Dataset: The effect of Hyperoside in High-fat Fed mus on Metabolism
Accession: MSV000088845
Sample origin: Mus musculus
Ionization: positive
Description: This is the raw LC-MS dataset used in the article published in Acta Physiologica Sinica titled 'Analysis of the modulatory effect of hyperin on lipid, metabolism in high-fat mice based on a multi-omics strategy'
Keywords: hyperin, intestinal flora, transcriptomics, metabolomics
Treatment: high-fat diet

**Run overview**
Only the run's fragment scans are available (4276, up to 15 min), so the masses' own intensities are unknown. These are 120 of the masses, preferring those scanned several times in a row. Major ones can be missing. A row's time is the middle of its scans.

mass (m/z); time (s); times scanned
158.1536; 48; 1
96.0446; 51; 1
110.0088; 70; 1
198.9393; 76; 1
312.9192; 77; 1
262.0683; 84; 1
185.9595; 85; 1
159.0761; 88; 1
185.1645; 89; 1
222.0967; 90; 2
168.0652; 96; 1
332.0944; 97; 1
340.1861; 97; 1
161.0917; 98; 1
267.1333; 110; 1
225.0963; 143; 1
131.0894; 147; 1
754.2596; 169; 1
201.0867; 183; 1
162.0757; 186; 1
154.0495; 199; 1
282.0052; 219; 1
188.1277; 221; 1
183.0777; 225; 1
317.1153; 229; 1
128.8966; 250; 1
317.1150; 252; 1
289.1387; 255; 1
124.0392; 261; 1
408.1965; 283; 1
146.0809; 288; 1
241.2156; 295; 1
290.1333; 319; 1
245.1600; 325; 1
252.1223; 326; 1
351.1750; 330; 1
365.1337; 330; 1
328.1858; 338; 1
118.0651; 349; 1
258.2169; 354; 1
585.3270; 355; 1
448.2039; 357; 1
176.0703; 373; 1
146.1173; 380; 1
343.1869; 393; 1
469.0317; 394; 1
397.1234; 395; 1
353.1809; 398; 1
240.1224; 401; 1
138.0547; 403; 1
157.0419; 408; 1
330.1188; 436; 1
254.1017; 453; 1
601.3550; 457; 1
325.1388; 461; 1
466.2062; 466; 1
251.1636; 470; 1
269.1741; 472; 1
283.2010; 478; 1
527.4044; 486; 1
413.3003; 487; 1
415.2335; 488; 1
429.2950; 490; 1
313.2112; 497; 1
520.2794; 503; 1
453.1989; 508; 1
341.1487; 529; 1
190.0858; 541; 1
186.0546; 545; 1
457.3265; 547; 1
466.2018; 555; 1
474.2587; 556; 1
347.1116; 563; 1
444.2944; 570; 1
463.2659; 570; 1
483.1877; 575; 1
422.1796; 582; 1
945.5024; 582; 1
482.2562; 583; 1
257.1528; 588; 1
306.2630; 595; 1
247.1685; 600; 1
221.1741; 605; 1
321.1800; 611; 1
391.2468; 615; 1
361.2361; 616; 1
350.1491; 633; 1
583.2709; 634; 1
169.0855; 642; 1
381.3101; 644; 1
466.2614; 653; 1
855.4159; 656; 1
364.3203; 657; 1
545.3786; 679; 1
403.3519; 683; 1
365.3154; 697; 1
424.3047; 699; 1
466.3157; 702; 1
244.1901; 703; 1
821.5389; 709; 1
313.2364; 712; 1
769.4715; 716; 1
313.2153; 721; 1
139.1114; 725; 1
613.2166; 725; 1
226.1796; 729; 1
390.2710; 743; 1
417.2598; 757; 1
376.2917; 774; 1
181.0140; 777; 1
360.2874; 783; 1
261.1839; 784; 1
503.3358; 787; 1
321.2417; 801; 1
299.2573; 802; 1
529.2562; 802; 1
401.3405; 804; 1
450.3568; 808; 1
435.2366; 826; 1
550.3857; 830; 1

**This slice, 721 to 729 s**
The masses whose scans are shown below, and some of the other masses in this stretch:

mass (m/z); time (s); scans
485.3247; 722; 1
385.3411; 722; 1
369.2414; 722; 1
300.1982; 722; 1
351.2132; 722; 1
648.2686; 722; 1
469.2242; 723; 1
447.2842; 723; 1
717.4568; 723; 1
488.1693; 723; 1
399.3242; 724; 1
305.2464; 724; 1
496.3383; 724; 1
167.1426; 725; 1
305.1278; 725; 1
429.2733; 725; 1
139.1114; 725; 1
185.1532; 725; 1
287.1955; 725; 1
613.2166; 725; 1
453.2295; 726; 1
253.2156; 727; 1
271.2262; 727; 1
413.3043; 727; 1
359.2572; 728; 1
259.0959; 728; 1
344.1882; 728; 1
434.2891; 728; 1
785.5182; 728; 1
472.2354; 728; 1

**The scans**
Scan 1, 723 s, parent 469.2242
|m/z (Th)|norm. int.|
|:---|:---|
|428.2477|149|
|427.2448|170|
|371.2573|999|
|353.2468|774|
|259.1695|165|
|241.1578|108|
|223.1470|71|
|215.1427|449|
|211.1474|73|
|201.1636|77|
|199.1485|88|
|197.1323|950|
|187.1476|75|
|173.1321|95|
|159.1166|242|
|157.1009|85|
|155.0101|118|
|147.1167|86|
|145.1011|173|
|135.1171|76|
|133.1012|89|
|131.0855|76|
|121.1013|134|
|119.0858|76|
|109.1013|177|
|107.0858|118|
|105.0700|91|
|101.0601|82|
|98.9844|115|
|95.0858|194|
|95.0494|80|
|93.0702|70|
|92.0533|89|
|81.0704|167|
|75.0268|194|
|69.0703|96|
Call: Ion formula probably C24H37O7S+. (p = 0.89). Likely class: Steroids and steroid derivatives.
Assigned peaks: 371.2573 C24H35O3+ loss of H2O4S; 259.1695 C17H23O2+; 241.1578 C17H21O+; 215.1427 C15H19O+; 211.1474 C16H19+; 201.1636 C15H21+; 199.1485 C15H19+; 197.1323 C15H17+; 187.1476 C14H19+; 173.1321 C13H17+; 159.1166 C12H15+; 157.1009 C12H13+; 147.1167 C11H15+; 145.1011 C11H13+; 135.1171 C10H15+; 133.1012 C10H13+; 131.0855 C10H11+; 121.1013 C9H13+; 119.0858 C9H11+; 109.1013 C8H13+; 107.0858 C8H11+; 105.0700 C8H9+; 101.0601 C5H9O2+; 95.0858 C7H11+; 95.0494 C6H7O+; 93.0702 C7H9+; 81.0704 C6H9+; 75.0268 C3H7S+; 69.0703 C5H9+

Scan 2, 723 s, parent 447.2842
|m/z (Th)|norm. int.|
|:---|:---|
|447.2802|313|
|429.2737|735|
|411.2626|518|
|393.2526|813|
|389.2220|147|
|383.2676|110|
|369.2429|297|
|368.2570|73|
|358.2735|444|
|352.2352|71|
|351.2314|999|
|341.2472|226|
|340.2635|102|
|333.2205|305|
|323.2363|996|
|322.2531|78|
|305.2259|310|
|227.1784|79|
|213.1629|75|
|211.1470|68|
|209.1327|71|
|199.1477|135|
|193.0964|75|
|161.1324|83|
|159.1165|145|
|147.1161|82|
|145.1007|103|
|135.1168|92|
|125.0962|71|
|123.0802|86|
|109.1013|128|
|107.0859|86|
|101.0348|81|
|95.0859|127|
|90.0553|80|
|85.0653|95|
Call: Formula C25H38N2O5 ([M+H]+), rings plus double bonds: 8. No structure assigned.
Assigned peaks: 447.2802 C25H39N2O5+ (precursor); 429.2737 C25H37N2O4+ loss of H2O; 393.2526 C25H33N2O2+ loss of 3 H2O; 383.2676 C21H37NO5+•; 369.2429 C24H33O3+ loss of CH6N2O2; 358.2735 C23H36NO2+ loss of C2H3NO3; 351.2314 C24H31O2+; 341.2472 C23H33O2+; 340.2635 C23H34NO+; 333.2205 C24H29O+; 323.2363 C23H31O+; 322.2531 C23H32N+; 305.2259 C23H29+; 227.1784 C17H23+; 213.1629 C16H21+; 209.1327 C16H17+; 199.1477 C15H19+; 193.0964 C10H13N2O2+; 161.1324 C12H17+; 159.1165 C12H15+; 147.1161 C11H15+; 145.1007 C11H13+; 135.1168 C10H15+; 125.0962 C8H13O+; 123.0802 C8H11O+; 109.1013 C8H13+; 107.0859 C8H11+; 101.0348 C3H5N2O2+; 95.0859 C7H11+; 90.0553 C3H8NO2+; 85.0653 C5H9O+

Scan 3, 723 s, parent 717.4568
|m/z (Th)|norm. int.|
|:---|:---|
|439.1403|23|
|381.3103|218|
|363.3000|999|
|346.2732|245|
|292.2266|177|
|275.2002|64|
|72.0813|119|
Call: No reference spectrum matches. Formula candidates: C33H71N2O10P2+ 0.15; C42H61N4O6+ 0.09.

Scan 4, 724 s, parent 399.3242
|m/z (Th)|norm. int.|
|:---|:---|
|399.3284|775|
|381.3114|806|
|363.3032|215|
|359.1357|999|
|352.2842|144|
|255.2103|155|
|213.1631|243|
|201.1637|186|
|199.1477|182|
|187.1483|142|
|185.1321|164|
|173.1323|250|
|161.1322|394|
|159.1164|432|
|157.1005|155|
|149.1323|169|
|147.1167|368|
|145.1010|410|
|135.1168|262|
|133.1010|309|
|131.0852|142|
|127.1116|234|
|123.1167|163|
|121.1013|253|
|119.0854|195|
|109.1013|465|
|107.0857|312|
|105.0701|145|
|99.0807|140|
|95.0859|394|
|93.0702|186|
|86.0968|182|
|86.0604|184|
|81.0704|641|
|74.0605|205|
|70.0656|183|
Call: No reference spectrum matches. No confident formula. Precursor loses 2 H2O to 363.3032. Small ions: 173.1323 C13H17+, 161.1322 C12H17+, 159.1164 C12H15+, 149.1323 C11H17+, 147.1167 C11H15+, 145.1010 C11H13+, 135.1168 C10H15+, 133.1010 C10H13+, 131.0852 C10H11+, 127.1116 C8H15O+, 123.1167 C9H15+, 121.1013 C9H13+, 119.0854 C9H11+, 109.1013 C8H13+, 107.0857 C8H11+, 105.0701 C8H9+, 99.0807 C6H11O+, 95.0859 C7H11+, 93.0702 C7H9+, 86.0968 C5H12N+, 86.0604 C4H8NO+, 74.0605 C3H8NO+. Often a marker: 86.0968 (leucine or isoleucine immonium); isomers are possible.

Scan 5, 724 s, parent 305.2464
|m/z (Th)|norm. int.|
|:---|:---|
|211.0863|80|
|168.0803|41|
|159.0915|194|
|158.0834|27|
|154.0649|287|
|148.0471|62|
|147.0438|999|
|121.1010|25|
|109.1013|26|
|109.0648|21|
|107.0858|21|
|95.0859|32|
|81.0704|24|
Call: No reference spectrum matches. Formula candidates: C20H33O2+ 0.39.

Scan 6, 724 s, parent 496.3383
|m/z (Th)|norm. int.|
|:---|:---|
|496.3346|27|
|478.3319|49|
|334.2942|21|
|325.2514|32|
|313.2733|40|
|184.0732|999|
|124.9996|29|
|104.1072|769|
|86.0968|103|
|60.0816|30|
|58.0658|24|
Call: lysophosphatidylcholine; LPC 16:0; C24H50NO7P; [M+H]+.
Assigned peaks: 496.3346 C24H51NO7P+ (precursor); 313.2733 C19H37O3+; 184.0732 C5H15NO4P+; 104.1072 C5H14NO+; 86.0968 C5H12N+

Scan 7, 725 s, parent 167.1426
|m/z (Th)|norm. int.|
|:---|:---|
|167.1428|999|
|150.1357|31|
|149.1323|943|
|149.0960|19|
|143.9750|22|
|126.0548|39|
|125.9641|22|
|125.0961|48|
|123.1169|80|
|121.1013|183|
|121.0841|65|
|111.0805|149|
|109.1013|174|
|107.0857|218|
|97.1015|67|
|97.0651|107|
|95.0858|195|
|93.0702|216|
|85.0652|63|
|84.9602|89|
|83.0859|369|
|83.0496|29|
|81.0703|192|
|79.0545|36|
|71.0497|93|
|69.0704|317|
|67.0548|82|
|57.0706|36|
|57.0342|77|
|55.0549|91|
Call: Ion formula C11H19O+; adduct and structure open. (p = 1.00).
Assigned peaks: 167.1428 C11H19O+ (precursor); 149.1323 C11H17+ loss of H2O; 125.0961 C8H13O+ loss of C3H6; 123.1169 C9H15+ loss of C2H4O; 121.1013 C9H13+ loss of C2H6O; 111.0805 C7H11O+ loss of C4H8; 109.1013 C8H13+ loss of C3H6O; 107.0857 C8H11+ loss of C3H8O; 97.1015 C7H13+ loss of C4H6O; 97.0651 C6H9O+ loss of C5H10; 95.0858 C7H11+ loss of C4H8O; 93.0702 C7H9+ loss of C4H10O; 85.0652 C5H9O+ loss of C6H10; 83.0859 C6H11+ loss of C5H8O; 81.0703 C6H9+ loss of C5H10O; 71.0497 C4H7O+ loss of C7H12; 69.0704 C5H9+ loss of C6H10O; 67.0548 C5H7+; 57.0342 C3H5O+; 55.0549 C4H7+

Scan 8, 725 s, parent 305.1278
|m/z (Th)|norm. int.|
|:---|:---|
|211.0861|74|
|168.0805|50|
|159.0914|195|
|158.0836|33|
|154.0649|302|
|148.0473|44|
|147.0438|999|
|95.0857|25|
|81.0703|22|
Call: C19H17N2O2+; most likely C19H16N2O2 as [M+H]+. No structure assigned. (p = 0.84).
Structure candidates for C19H18N2O3 [M+H-H2O]+, most likely first: N-(p-Coumaroyl) serotonin, O=C(C=Cc1ccc(O)cc1)NCCc1c[nH]c2ccc(O)cc12 (0.12); none of these (0.88)
Assigned peaks: 211.0861 C13H11N2O+ loss of C6H6O; 168.0805 C12H10N+; 159.0914 C10H11N2+; 154.0649 C11H8N+; 147.0438 C9H7O2+

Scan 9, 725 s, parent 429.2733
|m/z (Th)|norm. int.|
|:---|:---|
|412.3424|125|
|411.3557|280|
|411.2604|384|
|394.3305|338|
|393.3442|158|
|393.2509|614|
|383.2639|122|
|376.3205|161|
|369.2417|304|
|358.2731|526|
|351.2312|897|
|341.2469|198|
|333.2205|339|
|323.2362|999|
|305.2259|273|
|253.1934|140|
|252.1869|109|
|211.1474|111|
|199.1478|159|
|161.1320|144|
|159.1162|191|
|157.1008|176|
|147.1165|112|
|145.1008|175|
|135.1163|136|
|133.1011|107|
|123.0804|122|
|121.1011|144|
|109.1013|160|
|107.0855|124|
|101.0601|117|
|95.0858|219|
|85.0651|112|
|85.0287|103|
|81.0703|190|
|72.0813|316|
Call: Appears at about the same time as scan 2, and the two masses fit one molecule, C25H38N2O5, as [M+H]+ there and [M+H-H2O]+ here. From this scan alone: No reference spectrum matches. No confident formula. Small ions: 161.1320 C12H17+, 157.1008 C12H13+, 147.1165 C11H15+, 145.1008 C11H13+, 133.1011 C10H13+, 123.0804 C8H11O+, 121.1011 C9H13+, 109.1013 C8H13+, 107.0855 C8H11+, 101.0601 C5H9O2+, 95.0858 C7H11+, 85.0651 C5H9O+, 85.0287 C4H5O2+, 81.0703 C6H9+.

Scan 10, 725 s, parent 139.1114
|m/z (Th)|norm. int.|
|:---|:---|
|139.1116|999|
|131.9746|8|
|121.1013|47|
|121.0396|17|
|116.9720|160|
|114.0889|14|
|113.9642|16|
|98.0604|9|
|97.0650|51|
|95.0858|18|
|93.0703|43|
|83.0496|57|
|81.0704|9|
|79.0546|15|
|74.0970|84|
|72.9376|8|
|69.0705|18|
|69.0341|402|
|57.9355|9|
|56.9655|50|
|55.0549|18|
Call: [M+H]+ of C9H14O, probably Isophorone, CC1=CC(=O)CC(C)(C)C1. (p = 0.71). Likely class: Organooxygen compounds.
Structure candidates for C9H14O [M+H]+, most likely first: Isophorone, CC1=CC(=O)CC(C)(C)C1 (0.71); 3,4,5-trimethylcyclohex-2-en-1-one, CC1=CC(=O)CC(C)C1C (0.06); 4-ethyl-3,4-dimethylcyclopent-2-en-1-one, CCC1(C)CC(=O)C=C1C (0.06); 3,6-dimethylcyclohept-2-en-1-one, CC1=CC(=O)CC(C)CC1 (0.04); none of these (0.13)
Assigned peaks: 139.1116 C9H15O+ (precursor); 121.1013 C9H13+ loss of H2O; 97.0650 C6H9O+ loss of C3H6; 95.0858 C7H11+ loss of C2H4O; 93.0703 C7H9+ loss of C2H6O; 83.0496 C5H7O+ loss of C4H8; 69.0705 C5H9+ loss of C4H6O; 69.0341 C4H5O+ loss of C5H10; 55.0549 C4H7+ loss of C5H8O

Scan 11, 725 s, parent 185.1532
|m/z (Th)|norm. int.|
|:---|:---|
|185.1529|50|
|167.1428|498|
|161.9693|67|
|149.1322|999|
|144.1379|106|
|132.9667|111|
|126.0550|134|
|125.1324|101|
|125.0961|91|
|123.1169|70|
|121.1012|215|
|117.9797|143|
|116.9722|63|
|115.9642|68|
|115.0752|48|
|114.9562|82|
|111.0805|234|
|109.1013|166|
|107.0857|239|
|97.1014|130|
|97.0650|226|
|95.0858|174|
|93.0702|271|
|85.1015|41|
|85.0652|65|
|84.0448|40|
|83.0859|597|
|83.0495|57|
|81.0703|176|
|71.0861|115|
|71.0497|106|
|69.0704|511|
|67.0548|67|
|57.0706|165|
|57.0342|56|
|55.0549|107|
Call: Likely delta-Undecalactone, CCCCCCC1CCCC(=O)O1 or a close isomer (C11H20O2, [M+H]+). (p = 0.72).
Structure candidates, most likely first: delta-Undecalactone, CCCCCCC1CCCC(=O)O1 as [M+H]+ (0.23); 3S-hydroxy-undecanoic acid, CCCCCCCCC(O)CC(=O)O as [M+H-H2O]+ (0.05); gamma-Undecalactone, CCCCCCCC1CCC(=O)O1 as [M+H]+ (0.05); CCCCCCC1(C)CCC(=O)O1 as [M+H]+ (0.04); none of these (0.63)
Assigned peaks: 185.1529 C11H21O2+ (precursor); 167.1428 C11H19O+ loss of H2O; 149.1322 C11H17+ loss of 2 H2O; 125.1324 C9H17+ loss of C2H4O2; 125.0961 C8H13O+ loss of C3H8O; 123.1169 C9H15+ loss of C2H6O2; 121.1012 C9H13+; 115.0752 C6H11O2+ loss of C5H10; 111.0805 C7H11O+ loss of C4H10O; 109.1013 C8H13+ loss of C3H8O2; 107.0857 C8H11+; 97.1014 C7H13+ loss of C4H8O2; 97.0650 C6H9O+ loss of C5H12O; 95.0858 C7H11+ loss of C4H10O2; 93.0702 C7H9+; 85.1015 C6H13+; 85.0652 C5H9O+; 83.0859 C6H11+; 83.0495 C5H7O+; 81.0703 C6H9+; 71.0861 C5H11+; 71.0497 C4H7O+; 69.0704 C5H9+; 67.0548 C5H7+; 57.0706 C4H9+; 57.0342 C3H5O+; 55.0549 C4H7+

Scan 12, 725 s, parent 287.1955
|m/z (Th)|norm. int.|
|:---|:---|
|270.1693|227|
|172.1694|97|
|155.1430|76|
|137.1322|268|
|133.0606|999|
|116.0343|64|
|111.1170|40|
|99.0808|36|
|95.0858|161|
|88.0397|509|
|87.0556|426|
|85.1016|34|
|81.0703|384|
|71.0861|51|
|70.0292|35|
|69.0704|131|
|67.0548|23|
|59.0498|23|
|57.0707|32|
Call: C14H27N2O4+; most likely C14H26N2O4 as [M+H]+. No structure assigned. (p = 0.96).
Structure candidates for C14H26N2O4 [M+H]+, most likely first: Asn-C10:0, CCCCCCCCCC(=O)NC(CC(N)=O)C(=O)O (in silico) (0.11); 2-amino-4-(decanoylamino)-4-oxobutanoic acid, CCCCCCCCCC(=O)NC(=O)CC(N)C(=O)O (0.03); none of these (0.86)
Assigned peaks: 270.1693 C14H24NO4+ loss of NH3; 172.1694 C10H22NO+; 155.1430 C10H19O+; 137.1322 C10H17+; 133.0606 C4H9N2O3+; 116.0343 C4H6NO3+; 111.1170 C8H15+; 95.0858 C7H11+; 88.0397 C3H6NO2+; 87.0556 C3H7N2O+; 81.0703 C6H9+; 71.0861 C5H11+; 69.0704 C5H9+

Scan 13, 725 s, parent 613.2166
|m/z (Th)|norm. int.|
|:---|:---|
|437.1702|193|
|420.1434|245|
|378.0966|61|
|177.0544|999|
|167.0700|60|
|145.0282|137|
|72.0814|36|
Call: Ion formula probably C34H33N2O9+. (p = 0.63).
Assigned peaks: 437.1702 C24H25N2O6+; 420.1434 C24H22NO6+; 378.0966 C21H16NO6+; 177.0544 C10H9O3+; 167.0700 C9H11O3+; 145.0282 C9H5O2+

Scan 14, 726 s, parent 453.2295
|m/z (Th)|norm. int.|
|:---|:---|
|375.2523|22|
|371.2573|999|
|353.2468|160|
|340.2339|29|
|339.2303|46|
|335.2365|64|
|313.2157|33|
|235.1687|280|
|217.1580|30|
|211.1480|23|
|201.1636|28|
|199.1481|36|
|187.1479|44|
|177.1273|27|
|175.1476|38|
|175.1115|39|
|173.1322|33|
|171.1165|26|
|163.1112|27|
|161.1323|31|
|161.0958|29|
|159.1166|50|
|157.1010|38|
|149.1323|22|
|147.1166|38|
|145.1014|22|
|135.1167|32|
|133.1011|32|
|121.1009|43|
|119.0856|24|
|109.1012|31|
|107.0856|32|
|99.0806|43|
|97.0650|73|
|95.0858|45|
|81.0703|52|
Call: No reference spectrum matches. Formula candidates: C24H37O6S+ 0.42. Small ions: 159.1166 C12H15+, 97.0650 C6H9O+, 81.0703 C6H9+.

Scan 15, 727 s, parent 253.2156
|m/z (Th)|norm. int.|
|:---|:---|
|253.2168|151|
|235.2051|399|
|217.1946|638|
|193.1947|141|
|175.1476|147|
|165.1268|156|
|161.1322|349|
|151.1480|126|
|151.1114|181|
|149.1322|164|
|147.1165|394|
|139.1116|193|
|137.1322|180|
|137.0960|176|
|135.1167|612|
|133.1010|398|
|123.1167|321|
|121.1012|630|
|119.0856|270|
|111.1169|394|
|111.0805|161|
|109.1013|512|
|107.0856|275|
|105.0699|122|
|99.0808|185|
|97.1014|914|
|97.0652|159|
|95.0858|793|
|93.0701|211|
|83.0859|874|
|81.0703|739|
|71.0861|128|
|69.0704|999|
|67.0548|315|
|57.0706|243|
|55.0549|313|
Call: Ion formula C16H29O2+; adduct and structure open. (p = 1.00).
Assigned peaks: 253.2168 C16H29O2+ (precursor); 235.2051 C16H27O+ loss of H2O; 217.1946 C16H25+ loss of 2 H2O; 193.1947 C14H25+ loss of C2H4O2; 175.1476 C13H19+; 165.1268 C11H17O+ loss of C5H12O; 151.1480 C11H19+; 151.1114 C10H15O+; 149.1322 C11H17+; 139.1116 C9H15O+; 137.1322 C10H17+; 137.0960 C9H13O+; 135.1167 C10H15+; 133.1010 C10H13+; 123.1167 C9H15+; 121.1012 C9H13+; 119.0856 C9H11+; 111.1169 C8H15+; 111.0805 C7H11O+; 109.1013 C8H13+; 107.0856 C8H11+; 105.0699 C8H9+; 99.0808 C6H11O+; 97.1014 C7H13+; 97.0652 C6H9O+; 95.0858 C7H11+; 93.0701 C7H9+; 83.0859 C6H11+; 81.0703 C6H9+; 71.0861 C5H11+; 69.0704 C5H9+; 67.0548 C5H7+; 57.0706 C4H9+; 55.0549 C4H7+

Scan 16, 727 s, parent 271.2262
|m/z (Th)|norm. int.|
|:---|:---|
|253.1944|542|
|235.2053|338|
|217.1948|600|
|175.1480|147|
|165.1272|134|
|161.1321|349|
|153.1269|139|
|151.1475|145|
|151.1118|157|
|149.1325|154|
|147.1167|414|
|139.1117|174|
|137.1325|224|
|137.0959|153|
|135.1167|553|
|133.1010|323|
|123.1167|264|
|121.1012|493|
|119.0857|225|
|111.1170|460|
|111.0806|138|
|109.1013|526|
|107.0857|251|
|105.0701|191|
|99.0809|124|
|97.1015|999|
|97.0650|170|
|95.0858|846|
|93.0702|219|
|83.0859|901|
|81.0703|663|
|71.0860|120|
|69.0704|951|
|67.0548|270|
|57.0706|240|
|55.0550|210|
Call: Ion formula C16H31O3+; adduct and structure open. (p = 1.00). Likely class: Fatty Acyls.
Assigned peaks: 235.2053 C16H27O+ loss of 2 H2O; 217.1948 C16H25+ loss of 3 H2O; 175.1480 C13H19+; 153.1269 C10H17O+; 151.1475 C11H19+; 149.1325 C11H17+; 147.1167 C11H15+; 139.1117 C9H15O+; 137.1325 C10H17+; 137.0959 C9H13O+; 135.1167 C10H15+; 133.1010 C10H13+; 123.1167 C9H15+; 121.1012 C9H13+; 119.0857 C9H11+; 111.1170 C8H15+; 111.0806 C7H11O+; 109.1013 C8H13+; 107.0857 C8H11+; 105.0701 C8H9+; 99.0809 C6H11O+; 97.1015 C7H13+; 97.0650 C6H9O+; 95.0858 C7H11+; 93.0702 C7H9+; 83.0859 C6H11+; 81.0703 C6H9+; 71.0860 C5H11+; 69.0704 C5H9+; 67.0548 C5H7+; 57.0706 C4H9+; 55.0550 C4H7+

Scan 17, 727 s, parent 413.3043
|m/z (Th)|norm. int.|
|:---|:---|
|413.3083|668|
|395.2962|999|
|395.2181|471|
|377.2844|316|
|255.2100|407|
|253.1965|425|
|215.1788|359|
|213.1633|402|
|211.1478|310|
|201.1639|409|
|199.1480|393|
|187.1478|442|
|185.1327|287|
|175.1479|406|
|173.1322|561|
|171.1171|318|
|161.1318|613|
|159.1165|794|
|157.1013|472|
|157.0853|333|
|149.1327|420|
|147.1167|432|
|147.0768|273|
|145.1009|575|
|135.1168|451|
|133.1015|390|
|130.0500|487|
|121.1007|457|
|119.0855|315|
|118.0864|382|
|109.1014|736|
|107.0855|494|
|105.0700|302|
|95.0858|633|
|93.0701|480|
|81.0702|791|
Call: Ion formula C27H41O3+; adduct and structure open. (p = 1.00).
Assigned peaks: 413.3083 C27H41O3+ (precursor); 377.2844 C27H37O+ loss of 2 H2O; 255.2100 C19H27+; 215.1788 C16H23+; 213.1633 C16H21+; 211.1478 C16H19+; 201.1639 C15H21+; 199.1480 C15H19+; 187.1478 C14H19+; 185.1327 C14H17+; 175.1479 C13H19+; 173.1322 C13H17+; 171.1171 C13H15+; 161.1318 C12H17+; 159.1165 C12H15+; 157.1013 C12H13+; 157.0853 C8H13O3+; 149.1327 C11H17+; 147.1167 C11H15+; 145.1009 C11H13+; 135.1168 C10H15+; 133.1015 C10H13+; 121.1007 C9H13+; 119.0855 C9H11+; 109.1014 C8H13+; 107.0855 C8H11+; 105.0700 C8H9+; 95.0858 C7H11+; 93.0701 C7H9+; 81.0702 C6H9+

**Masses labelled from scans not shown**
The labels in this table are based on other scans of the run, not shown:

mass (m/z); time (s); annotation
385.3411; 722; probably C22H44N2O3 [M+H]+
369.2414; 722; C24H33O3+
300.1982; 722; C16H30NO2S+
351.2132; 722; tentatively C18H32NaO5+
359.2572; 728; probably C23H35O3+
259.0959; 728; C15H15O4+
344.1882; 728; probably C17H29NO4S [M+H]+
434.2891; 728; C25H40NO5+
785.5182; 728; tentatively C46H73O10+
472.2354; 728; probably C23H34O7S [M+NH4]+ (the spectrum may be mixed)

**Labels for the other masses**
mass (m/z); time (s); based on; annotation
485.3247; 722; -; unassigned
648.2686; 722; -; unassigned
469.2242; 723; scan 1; tentatively C24H37O7S+
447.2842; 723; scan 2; probably C25H38N2O5 [M+H]+
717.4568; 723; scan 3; unassigned
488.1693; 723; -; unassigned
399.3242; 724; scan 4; unassigned
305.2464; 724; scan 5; unassigned
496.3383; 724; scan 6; LPC 16:0, C24H50NO7P [M+H]+
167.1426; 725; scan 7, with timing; probably [M+H-H2O]+ of the molecule that gives 185.1532 (likely delta-Undecalactone or an isomer)
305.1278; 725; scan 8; probably C19H16N2O2 [M+H]+
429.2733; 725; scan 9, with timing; probably [M+H-H2O]+ of the molecule that gives 447.2842 (C25H38N2O5)
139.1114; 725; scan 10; likely Isophorone, C9H14O [M+H]+
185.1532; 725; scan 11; likely delta-Undecalactone or an isomer, C11H20O2 [M+H]+
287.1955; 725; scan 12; probably C14H26N2O4 [M+H]+
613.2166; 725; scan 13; tentatively C34H33N2O9+
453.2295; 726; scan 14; unassigned
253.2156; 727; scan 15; C16H29O2+
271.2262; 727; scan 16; C16H31O3+
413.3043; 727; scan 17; C27H41O3+

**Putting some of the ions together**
- At 723 s, 2 masses probably come from one molecule, C25H38N2O5: 447.2842 [M+H]+ and 429.2733 [M+H-H2O]+.
- At 725 s, 2 masses probably come from one molecule, likely delta-Undecalactone or an isomer (C11H20O2): 185.1532 [M+H]+ and 167.1426 [M+H-H2O]+.